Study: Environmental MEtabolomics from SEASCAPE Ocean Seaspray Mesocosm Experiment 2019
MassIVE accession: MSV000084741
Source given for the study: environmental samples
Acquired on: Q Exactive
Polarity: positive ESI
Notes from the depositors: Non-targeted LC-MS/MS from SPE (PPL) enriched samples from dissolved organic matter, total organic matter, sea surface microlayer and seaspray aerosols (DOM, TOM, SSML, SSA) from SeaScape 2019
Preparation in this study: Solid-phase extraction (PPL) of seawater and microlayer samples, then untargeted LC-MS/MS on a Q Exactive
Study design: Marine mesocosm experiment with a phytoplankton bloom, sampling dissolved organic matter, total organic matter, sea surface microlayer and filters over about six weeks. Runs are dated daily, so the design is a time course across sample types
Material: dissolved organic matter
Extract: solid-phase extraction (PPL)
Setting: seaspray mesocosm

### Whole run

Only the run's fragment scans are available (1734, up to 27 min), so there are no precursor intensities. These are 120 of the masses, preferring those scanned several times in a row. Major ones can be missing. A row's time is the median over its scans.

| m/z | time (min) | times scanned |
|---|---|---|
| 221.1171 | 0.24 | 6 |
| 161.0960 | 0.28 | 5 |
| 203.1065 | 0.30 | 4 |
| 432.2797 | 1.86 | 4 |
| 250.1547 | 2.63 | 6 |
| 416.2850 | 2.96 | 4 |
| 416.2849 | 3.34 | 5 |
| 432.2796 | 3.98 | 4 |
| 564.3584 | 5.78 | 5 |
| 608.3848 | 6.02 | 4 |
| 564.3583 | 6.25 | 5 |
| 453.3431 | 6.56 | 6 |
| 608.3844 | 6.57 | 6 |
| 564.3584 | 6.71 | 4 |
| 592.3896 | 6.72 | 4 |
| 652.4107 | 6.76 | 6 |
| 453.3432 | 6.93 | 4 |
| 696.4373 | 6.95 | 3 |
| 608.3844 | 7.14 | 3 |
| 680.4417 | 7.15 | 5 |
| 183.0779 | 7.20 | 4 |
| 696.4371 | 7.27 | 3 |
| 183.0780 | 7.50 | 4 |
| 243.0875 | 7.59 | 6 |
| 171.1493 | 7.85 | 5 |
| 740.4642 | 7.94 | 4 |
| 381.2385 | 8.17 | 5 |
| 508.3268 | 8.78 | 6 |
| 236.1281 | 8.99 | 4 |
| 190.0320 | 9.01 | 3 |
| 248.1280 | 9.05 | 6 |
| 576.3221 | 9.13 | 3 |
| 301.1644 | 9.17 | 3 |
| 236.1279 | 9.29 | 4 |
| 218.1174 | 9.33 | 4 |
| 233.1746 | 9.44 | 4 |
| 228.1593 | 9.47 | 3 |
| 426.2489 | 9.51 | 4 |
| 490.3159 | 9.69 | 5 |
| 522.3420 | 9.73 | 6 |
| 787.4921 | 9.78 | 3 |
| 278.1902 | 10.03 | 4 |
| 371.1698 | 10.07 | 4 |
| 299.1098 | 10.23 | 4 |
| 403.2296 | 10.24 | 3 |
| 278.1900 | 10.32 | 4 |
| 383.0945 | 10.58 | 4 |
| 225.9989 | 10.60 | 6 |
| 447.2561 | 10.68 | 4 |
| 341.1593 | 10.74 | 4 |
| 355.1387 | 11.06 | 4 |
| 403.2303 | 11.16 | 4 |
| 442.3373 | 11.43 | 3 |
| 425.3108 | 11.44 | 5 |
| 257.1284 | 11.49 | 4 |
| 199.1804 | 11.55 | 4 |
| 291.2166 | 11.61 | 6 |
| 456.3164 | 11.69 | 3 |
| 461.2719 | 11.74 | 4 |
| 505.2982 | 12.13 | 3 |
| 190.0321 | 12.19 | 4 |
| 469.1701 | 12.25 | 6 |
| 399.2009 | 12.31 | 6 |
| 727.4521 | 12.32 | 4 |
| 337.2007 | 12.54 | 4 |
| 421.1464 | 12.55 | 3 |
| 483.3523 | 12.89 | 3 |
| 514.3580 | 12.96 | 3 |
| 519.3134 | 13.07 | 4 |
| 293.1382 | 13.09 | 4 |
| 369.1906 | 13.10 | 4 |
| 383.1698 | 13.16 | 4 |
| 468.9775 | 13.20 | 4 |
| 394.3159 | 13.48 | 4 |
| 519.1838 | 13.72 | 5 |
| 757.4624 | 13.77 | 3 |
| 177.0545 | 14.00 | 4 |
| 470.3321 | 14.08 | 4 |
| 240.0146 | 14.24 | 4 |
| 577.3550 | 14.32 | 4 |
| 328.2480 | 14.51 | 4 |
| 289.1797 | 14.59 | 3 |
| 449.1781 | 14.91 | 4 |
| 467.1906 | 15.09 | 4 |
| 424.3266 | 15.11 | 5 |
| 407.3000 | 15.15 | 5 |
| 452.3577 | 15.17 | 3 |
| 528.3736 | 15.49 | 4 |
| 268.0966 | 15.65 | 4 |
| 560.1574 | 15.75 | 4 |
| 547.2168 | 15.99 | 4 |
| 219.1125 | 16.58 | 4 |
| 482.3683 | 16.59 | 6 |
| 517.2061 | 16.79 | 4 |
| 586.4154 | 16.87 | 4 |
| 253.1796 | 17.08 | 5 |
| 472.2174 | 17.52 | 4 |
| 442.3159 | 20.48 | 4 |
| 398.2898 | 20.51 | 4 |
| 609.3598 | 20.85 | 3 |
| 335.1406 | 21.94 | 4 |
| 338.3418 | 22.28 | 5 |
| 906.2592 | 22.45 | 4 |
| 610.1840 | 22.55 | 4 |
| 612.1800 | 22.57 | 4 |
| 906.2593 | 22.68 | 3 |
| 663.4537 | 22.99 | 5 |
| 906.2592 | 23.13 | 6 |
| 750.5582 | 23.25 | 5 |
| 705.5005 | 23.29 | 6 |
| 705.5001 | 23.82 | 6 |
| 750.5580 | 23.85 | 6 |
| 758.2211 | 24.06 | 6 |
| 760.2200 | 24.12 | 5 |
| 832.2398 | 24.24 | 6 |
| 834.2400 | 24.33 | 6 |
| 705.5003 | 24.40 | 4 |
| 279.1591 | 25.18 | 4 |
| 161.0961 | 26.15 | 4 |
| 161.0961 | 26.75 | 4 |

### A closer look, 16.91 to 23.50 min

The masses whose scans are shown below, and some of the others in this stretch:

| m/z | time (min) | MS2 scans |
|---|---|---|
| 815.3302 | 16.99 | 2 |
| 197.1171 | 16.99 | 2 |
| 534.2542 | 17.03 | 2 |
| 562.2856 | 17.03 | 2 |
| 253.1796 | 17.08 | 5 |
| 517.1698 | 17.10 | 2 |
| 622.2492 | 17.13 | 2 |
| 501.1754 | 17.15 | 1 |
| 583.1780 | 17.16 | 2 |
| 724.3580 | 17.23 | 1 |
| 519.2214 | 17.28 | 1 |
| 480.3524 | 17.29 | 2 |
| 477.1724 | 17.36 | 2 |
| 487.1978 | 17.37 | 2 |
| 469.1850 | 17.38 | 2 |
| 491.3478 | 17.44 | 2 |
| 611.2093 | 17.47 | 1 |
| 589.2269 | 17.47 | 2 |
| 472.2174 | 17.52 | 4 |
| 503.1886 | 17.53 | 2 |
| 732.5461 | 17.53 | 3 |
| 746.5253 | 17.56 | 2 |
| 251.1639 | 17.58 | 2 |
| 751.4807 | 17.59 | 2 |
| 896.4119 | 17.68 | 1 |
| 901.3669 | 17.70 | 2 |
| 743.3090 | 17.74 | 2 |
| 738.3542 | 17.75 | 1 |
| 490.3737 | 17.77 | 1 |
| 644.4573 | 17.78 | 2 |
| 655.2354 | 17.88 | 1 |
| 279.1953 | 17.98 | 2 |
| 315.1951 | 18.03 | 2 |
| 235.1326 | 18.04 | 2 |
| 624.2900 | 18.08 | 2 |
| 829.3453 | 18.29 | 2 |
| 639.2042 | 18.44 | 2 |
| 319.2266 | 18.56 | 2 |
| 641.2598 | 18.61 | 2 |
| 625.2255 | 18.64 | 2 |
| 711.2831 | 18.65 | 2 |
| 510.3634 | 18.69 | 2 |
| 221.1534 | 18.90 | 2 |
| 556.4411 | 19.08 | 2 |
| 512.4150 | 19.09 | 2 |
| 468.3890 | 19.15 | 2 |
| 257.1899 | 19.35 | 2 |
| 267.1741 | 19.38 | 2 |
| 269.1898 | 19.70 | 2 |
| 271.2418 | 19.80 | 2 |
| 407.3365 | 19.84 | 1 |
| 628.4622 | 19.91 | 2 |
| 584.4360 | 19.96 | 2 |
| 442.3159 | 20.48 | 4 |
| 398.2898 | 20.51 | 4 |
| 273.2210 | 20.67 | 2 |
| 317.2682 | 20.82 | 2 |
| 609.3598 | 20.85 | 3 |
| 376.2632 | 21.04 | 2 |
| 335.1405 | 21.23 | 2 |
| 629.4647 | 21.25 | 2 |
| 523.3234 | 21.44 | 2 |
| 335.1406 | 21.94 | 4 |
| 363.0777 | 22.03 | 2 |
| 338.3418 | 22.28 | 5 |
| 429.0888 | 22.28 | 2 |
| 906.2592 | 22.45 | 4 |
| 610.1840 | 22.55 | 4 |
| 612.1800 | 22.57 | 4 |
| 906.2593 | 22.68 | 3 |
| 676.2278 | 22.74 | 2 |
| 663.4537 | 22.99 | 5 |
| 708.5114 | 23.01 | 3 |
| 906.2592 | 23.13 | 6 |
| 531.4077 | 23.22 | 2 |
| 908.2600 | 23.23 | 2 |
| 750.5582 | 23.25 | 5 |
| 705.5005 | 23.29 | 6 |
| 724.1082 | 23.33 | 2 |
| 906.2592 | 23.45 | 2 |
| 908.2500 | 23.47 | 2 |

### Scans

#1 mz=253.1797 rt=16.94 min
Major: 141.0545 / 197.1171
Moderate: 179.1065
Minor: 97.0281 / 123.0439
Ion C15H25O3+, likely [M+H]+ of C15H24O3; structure open. Confidence 0.94.
Candidates for C15H24O3 [M+H]+, with the chance of each: 5,7-ditert-butyl-8-oxabicyclo[3.2.1]octane-3,6-dione, CC(C)(C)C1C(=O)C2(C(C)(C)C)CC(=O)CC1O2 (9%) | CC(C)(C)CC(=O)C=CC=CC(=O)OC(C)(C)C (in silico) (4%) | other (87%)

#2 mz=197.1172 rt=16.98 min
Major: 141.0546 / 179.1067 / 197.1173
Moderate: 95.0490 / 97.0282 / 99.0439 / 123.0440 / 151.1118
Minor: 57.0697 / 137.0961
Ion formula C11H17O3+; adduct and structure open. Confidence 1.00.

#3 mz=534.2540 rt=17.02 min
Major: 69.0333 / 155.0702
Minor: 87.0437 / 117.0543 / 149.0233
Ion C24H40NO12+, likely [M+NH4]+ of C24H36O12; structure open. Confidence 0.85. Likely class: Carboxylic acids and derivatives.
Candidates for C24H36O12 [M+NH4]+, with the chance of each: CC1CC(=O)OC(C)CC(=O)OC(C)CC(=O)OC(C)CC(=O)OC(C)CC(=O)OC(C)CC(=O)O1 (41%) | other (59%)

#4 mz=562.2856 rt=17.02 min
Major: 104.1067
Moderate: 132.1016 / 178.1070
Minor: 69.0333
Level 4: C26H44NO12+.

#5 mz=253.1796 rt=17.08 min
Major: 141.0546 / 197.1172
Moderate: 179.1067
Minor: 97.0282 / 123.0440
Ion C15H25O3+, likely [M+H]+ of C15H24O3; structure open. Confidence 0.95.
Candidates for C15H24O3 [M+H]+, with the chance of each: 5,7-ditert-butyl-8-oxabicyclo[3.2.1]octane-3,6-dione, CC(C)(C)C1C(=O)C2(C(C)(C)C)CC(=O)CC1O2 (9%) | CC(C)(C)CC(=O)C=CC=CC(=O)OC(C)(C)C (in silico) (4%) | other (87%)

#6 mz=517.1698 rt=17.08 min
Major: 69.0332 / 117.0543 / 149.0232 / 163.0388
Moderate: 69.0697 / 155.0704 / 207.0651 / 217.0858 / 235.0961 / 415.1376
Ion formula C26H29O11+; adduct and structure open. Confidence 0.94.

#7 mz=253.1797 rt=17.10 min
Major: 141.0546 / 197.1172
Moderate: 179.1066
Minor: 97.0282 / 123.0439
Assigned product ions: 197.1172 C11H17O3+, 179.1066 C11H15O2+, 141.0546 C7H9O3+, 123.0439 C7H7O2+, 97.0282 C5H5O2+. Ion C15H25O3+, likely [M+H]+ of C15H24O3; structure open. Confidence 0.94.
Candidates for C15H24O3 [M+H]+, with the chance of each: 5,7-ditert-butyl-8-oxabicyclo[3.2.1]octane-3,6-dione, CC(C)(C)C1C(=O)C2(C(C)(C)C)CC(=O)CC1O2 (9%) | CC(C)(C)CC(=O)C=CC=CC(=O)OC(C)(C)C (in silico) (4%) | other (87%)

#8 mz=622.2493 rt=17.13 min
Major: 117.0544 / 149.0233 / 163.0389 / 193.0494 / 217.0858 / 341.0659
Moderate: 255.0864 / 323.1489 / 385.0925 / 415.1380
Assigned product ions: 341.0659 C18H13O7+, 217.0858 C13H13O3+, 193.0494 C10H9O4+, 163.0389 C9H7O3+, 149.0233 C8H5O3+, 117.0544 C5H9O3+. Ion C30H40NO13+, likely [M+NH4]+ of C30H36O13; structure open. Confidence 0.97. Likely class: Carboxylic acids and derivatives.

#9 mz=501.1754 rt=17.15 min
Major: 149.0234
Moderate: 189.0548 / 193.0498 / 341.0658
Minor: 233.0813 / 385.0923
Fragments: 341.0658 C18H13O7+, 193.0498 C10H9O4+, 189.0548 C11H9O3+, 149.0234 C8H5O3+. Ion C26H29O10+, likely [M+H]+ of C26H28O10; structure open. Confidence 0.85.

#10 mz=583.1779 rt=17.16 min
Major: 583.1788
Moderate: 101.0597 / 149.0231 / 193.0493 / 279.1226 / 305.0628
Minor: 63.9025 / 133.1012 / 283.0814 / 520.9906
Assigned product ions: 305.0628 C13H14NaO7+, 283.0814 C13H15O7+, 279.1226 C15H19O5+, 193.0493 C10H9O4+, 149.0231 C8H5O3+, 101.0597 C5H9O2+. Best ion formula, uncertain: C28H32NaO12+. Confidence 0.81.

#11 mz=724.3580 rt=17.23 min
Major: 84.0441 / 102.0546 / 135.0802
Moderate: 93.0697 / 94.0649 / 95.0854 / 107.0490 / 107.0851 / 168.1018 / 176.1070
Small ions: 168.1018 C9H14NO2+, 135.0802 C9H11O+, 102.0546 C4H8NO2+, 94.0649 C6H8N+, 84.0441 C4H6NO+. Commonly read as 84.0441 (glutamate or glutamine fragment), though other structures fit. Formula candidates: C29H58NO19+, score 0.41.

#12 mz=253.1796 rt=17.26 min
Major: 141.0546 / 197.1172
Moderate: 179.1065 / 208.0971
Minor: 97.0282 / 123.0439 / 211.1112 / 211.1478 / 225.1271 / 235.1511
Peaks explained: 197.1172 C11H17O3+, 179.1065 C11H15O2+, 141.0546 C7H9O3+. Ion C15H25O3+, likely [M+H]+ of C15H24O3; structure open. Confidence 0.94.

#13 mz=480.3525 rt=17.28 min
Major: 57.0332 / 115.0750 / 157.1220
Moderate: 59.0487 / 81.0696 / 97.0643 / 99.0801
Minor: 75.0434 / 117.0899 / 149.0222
Assigned ions: 157.1220 C9H17O2+, 115.0750 C6H11O2+, 57.0332 C3H5O+. Ion C24H50NO8+, likely [M+NH4]+ of C24H46O8; structure open. Confidence 0.97.

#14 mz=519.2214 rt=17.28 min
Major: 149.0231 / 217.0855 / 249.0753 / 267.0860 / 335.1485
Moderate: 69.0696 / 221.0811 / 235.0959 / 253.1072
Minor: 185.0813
Small ions: 69.0696 C5H9+. Formula candidates: C21H36N4O9P+, score 0.17.

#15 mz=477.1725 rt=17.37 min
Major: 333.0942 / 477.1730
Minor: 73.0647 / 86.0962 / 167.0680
Ion formula C22H30NaO10+; adduct and structure open. Confidence 0.97.

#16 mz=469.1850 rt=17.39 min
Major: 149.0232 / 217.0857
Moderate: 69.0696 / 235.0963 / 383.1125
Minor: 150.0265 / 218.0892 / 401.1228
Peaks explained: 217.0857 C13H13O3+, 149.0232 C8H5O3+, 69.0696 C5H9+. Best ion formula, uncertain: C26H29O8+. Confidence 0.58.

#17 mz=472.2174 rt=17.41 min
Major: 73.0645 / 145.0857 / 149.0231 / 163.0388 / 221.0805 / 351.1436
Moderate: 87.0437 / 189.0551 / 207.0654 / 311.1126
Fragments: 351.1436 C18H23O7+, 221.0805 C12H13O4+, 163.0388 C9H7O3+, 149.0231 C8H5O3+, 145.0857 C7H13O3+, 73.0645 C4H9O+. Ion C22H34NO10+, likely [M+NH4]+ of C22H30O10; structure open. Confidence 0.99.

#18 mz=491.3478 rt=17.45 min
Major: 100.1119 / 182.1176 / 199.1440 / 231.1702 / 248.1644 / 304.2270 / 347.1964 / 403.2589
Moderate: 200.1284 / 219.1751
Ion C28H47N2O5+, likely [M+H]+ of C28H46N2O5; structure open. Confidence 0.99.
Candidates for C28H46N2O5 [M+H]+, with the chance of each: COC(=O)CCC(=O)NCCCCCCNC(=O)CCc1cc(C(C)(C)C)c(O)c(C(C)(C)C)c1 (in silico) (13%) | other (87%)

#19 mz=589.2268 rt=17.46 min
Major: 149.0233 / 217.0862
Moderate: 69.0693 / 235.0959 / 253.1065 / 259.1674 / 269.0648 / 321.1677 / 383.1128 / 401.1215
Peaks explained: 383.1128 C21H19O7+, 217.0862 C13H13O3+, 149.0233 C8H5O3+. Ion C30H37O12+, likely [M+H]+ of C30H36O12; structure open. Confidence 0.78.

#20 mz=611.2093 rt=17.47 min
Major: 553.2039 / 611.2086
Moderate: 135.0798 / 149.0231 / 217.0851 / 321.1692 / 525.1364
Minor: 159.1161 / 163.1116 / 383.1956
Comes out with scan 19, and the two masses fit one molecule, C30H36O12, as [M+H]+ there and [M+Na]+ here. The ion is then C30H36NaO12+.

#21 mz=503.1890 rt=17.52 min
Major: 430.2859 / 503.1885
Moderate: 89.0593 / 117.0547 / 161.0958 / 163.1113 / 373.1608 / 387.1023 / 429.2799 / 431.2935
Peaks explained: 373.1608 C19H26NaO6+, 163.1113 C11H15O+, 117.0547 C5H9O3+, 89.0593 C4H9O2+. Best ion formula, uncertain: C24H32NaO10+.

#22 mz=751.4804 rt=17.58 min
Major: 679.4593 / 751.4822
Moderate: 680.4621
Ion C36H72NaO14+, likely [M+Na]+ of C36H72O14; structure open. Confidence 0.87. Likely class: Organooxygen compounds. Another ion of the same compound would help confirm this.

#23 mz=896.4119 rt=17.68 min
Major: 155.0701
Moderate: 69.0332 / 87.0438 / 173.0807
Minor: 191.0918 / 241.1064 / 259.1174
[M+NH4]+ of C40H62O21, probably CC(O)CC(=O)OC(C)CC(=O)OC(C)CC(=O)OC(C)CC(=O)OC(C)CC(=O)OC(C)CC(=O)OC(C)CC(=O)OC(C)CC(=O)OC(C)CC(=O)OC(C)CC(=O)O. Confidence 0.73. Likely class: Carboxylic acids and derivatives.
Candidates for C40H62O21 [M+NH4]+, with the chance of each: CC(O)CC(=O)OC(C)CC(=O)OC(C)CC(=O)OC(C)CC(=O)OC(C)CC(=O)OC(C)CC(=O)OC(C)CC(=O)OC(C)CC(=O)OC(C)CC(=O)OC(C)CC(=O)O (73%) | other (27%)

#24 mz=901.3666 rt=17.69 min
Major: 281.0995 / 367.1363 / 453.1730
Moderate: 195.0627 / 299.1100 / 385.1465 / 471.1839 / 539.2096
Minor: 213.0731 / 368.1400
Comes out with scan 23, and together they fit one molecule, C40H62O21, as [M+NH4]+ there and [M+Na]+ here. Peaks explained: 453.1730 C20H30NaO10+, 367.1363 C16H24NaO8+, 281.0995 C12H18NaO6+. [M+Na]+ of C40H62O21, probably CC(O)CC(=O)OC(C)CC(=O)OC(C)CC(=O)OC(C)CC(=O)OC(C)CC(=O)OC(C)CC(=O)OC(C)CC(=O)OC(C)CC(=O)OC(C)CC(=O)OC(C)CC(=O)O. Confidence 0.77. Likely class: Carboxylic acids and derivatives.
Candidates for C40H62O21 [M+Na]+, with the chance of each: CC(O)CC(=O)OC(C)CC(=O)OC(C)CC(=O)OC(C)CC(=O)OC(C)CC(=O)OC(C)CC(=O)OC(C)CC(=O)OC(C)CC(=O)OC(C)CC(=O)OC(C)CC(=O)O (77%) | other (23%)

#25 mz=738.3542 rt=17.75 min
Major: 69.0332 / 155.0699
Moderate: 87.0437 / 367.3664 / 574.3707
Best ion formula, uncertain: C33H56NO17+. Confidence 0.56.
Candidates for C33H52O17 [M+NH4]+, with the chance of each: CC=CC(=O)OCC(O)COCC(OCC(O)COC(=O)C=CC)C(OCC(O)COC(=O)C=CC)C(CO)OCC(O)COC(=O)C=CC (14%) | C=C(C)C(=O)OCC(O)COCC(OCC(O)COC(=O)C(=C)C)C(OCC(O)COC(=O)C(=C)C)C(CO)OCC(O)COC(=O)C(=C)C (3%) | other (83%)

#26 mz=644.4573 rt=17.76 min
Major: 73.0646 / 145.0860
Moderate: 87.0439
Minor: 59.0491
Assigned product ions: 145.0860 C7H13O3+, 87.0439 C4H7O2+, 73.0646 C4H9O+. Ion C31H66NO12+, likely [M+NH4]+ of C31H62O12; structure open. Confidence 0.74.

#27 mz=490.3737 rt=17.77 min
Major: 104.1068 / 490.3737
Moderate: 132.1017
Fragment formulas: 132.1017 C6H14NO2+, 104.1068 C5H14NO+. Likely LDGCC 16:0, CCCCCCCCCCCCCCCC(=O)OCC(O)COC(OCC[N+](C)(C)C)C(=O)[O-] or a close isomer (C26H51NO7, [M+H]+). Confidence 0.84.

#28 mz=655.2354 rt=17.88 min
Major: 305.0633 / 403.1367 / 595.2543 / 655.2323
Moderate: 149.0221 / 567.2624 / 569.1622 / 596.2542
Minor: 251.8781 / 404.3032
Best ion formula, uncertain: C32H40NaO13+. A better scan would help confirm this.

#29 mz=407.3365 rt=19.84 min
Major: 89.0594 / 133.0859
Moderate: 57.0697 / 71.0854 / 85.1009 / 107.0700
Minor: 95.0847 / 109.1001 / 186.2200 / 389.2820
[M+H]+ of C22H46O6; a weak lead is Laureth-5, CCCCCCCCCCCCOCCOCCOCCOCCOCCO or something close to it. Confidence 0.52. Likely class: Organooxygen compounds.
Candidates for C22H46O6 [M+H]+, with the chance of each: Laureth-5, CCCCCCCCCCCCOCCOCCOCCOCCOCCO (36%) | CCCCCCCCC(C)CCOCCOCCOCCOCCOCCO (6%) | other (58%)

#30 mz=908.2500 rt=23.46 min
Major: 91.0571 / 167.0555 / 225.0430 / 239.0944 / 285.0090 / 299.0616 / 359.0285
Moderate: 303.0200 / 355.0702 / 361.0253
Reads as siloxane background ion. Confidence 0.95.

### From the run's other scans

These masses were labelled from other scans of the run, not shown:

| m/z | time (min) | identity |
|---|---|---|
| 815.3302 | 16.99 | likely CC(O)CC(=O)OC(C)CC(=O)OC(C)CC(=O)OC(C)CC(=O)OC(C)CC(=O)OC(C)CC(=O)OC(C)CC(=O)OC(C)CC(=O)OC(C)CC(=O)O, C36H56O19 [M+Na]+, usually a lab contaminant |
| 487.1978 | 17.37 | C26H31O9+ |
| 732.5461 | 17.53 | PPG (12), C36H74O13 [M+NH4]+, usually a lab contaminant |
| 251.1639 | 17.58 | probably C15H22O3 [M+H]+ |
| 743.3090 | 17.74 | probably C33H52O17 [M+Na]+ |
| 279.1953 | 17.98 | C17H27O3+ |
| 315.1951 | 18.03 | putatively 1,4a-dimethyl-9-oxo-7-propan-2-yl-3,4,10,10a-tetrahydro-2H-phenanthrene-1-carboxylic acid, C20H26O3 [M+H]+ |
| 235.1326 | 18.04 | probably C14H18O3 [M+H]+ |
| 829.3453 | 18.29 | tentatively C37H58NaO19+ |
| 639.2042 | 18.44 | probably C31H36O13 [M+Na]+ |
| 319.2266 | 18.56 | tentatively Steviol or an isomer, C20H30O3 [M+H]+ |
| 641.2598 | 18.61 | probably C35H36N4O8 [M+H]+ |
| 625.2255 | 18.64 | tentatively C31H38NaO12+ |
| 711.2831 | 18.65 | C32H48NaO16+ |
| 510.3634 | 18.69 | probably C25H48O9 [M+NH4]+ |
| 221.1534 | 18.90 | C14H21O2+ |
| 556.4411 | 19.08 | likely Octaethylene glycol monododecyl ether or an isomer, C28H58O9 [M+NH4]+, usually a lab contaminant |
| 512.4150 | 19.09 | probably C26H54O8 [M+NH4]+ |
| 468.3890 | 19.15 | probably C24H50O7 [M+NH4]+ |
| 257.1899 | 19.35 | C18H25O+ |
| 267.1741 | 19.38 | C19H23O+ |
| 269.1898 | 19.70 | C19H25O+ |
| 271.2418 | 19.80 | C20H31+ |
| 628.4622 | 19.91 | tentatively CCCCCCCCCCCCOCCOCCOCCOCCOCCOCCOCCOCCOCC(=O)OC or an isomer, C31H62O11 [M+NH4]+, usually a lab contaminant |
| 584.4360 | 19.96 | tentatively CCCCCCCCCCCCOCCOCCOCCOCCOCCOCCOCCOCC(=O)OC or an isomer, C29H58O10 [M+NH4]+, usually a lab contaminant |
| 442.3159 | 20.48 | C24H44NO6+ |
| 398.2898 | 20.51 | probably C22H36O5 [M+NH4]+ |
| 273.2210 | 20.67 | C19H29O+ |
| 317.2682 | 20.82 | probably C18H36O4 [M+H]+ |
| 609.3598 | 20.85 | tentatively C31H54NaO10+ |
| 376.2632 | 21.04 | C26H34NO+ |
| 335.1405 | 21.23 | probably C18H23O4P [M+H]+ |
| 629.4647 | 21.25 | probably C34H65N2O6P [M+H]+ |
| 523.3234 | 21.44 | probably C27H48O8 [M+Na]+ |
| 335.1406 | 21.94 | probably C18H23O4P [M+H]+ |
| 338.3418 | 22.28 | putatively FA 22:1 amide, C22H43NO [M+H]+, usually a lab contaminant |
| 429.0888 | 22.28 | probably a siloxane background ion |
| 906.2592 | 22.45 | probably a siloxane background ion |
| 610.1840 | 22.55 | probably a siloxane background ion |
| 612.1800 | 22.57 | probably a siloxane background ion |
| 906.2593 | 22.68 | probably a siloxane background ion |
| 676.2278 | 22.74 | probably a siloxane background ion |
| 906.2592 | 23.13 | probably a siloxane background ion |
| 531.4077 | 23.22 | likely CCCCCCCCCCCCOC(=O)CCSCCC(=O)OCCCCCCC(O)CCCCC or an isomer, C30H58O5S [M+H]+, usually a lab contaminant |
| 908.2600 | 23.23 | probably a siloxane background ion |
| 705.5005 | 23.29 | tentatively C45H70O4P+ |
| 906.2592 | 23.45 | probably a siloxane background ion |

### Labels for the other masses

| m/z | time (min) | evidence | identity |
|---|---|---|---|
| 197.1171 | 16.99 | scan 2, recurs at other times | C11H17O3+ (perhaps background, or a peak's tail) |
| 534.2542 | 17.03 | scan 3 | probably C24H36O12 [M+NH4]+ |
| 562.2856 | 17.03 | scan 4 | C26H44NO12+ |
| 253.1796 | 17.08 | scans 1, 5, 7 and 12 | probably C15H24O3 [M+H]+ |
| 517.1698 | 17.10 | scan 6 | C26H29O11+ |
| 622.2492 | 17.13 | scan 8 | probably C30H36O13 [M+NH4]+ |
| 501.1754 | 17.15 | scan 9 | probably C26H28O10 [M+H]+ |
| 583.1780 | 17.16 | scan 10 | tentatively C28H32NaO12+ |
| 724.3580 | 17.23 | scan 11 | unknown |
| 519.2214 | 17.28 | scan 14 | unknown |
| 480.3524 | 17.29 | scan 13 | probably C24H46O8 [M+NH4]+ |
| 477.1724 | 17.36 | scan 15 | C22H30NaO10+ |
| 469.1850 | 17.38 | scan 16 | tentatively C26H29O8+ |
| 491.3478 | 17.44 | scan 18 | probably C28H46N2O5 [M+H]+ |
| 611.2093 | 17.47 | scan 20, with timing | probably [M+Na]+ of the molecule that gives 589.2269 (C30H36O12) |
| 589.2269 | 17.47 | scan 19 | probably C30H36O12 [M+H]+ |
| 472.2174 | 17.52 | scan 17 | probably C22H30O10 [M+NH4]+ |
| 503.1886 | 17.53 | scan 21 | tentatively C24H32NaO10+ |
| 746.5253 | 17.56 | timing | probably [M+NH4]+ of the molecule that gives 751.4807 (C36H72O14) |
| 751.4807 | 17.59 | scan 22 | probably C36H72O14 [M+Na]+ |
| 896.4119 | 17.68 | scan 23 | likely CC(O)CC(=O)OC(C)CC(=O)OC(C)CC(=O)OC(C)CC(=O)OC(C)CC(=O)OC(C)CC(=O)OC(C)CC(=O)OC(C)CC(=O)OC(C)CC(=O)OC(C)CC(=O)O, C40H62O21 [M+NH4]+ |
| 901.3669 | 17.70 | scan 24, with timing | probably [M+Na]+ of the molecule that gives 896.4119 (C40H62O21) |
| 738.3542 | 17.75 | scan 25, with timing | probably [M+NH4]+ of the molecule that gives 743.3090 (C33H52O17) |
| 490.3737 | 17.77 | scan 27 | likely LDGCC 16:0 or an isomer, C26H51NO7 [M+H]+ |
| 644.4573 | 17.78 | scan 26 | probably C31H62O12 [M+NH4]+ |
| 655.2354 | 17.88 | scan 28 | tentatively C32H40NaO13+ |
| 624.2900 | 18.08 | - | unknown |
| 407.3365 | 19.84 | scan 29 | tentatively Laureth-5 or an isomer, C22H46O6 [M+H]+, usually a lab contaminant |
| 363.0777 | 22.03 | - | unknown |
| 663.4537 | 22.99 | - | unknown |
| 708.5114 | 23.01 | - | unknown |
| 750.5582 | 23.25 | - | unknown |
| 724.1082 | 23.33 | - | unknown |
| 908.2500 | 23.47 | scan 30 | probably a siloxane background ion |

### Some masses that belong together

- At 17.47 min, 2 masses probably come from one molecule, C30H36O12: 589.2269 [M+H]+ and 611.2093 [M+Na]+.
- At 17.59 min, 2 masses probably come from one molecule, C36H72O14: 751.4807 [M+Na]+ and 746.5253 [M+NH4]+.
- At 17.68 min, 2 masses probably come from one molecule, likely CC(O)CC(=O)OC(C)CC(=O)OC(C)CC(=O)OC(C)CC(=O)OC(C)CC(=O)OC(C)CC(=O)OC(C)CC(=O)OC(C)CC(=O)OC(C)CC(=O)OC(C)CC(=O)O (C40H62O21): 896.4119 [M+NH4]+ and 901.3669 [M+Na]+.
- At 17.74 min, 2 masses probably come from one molecule, C33H52O17: 743.3090 [M+Na]+ and 738.3542 [M+NH4]+.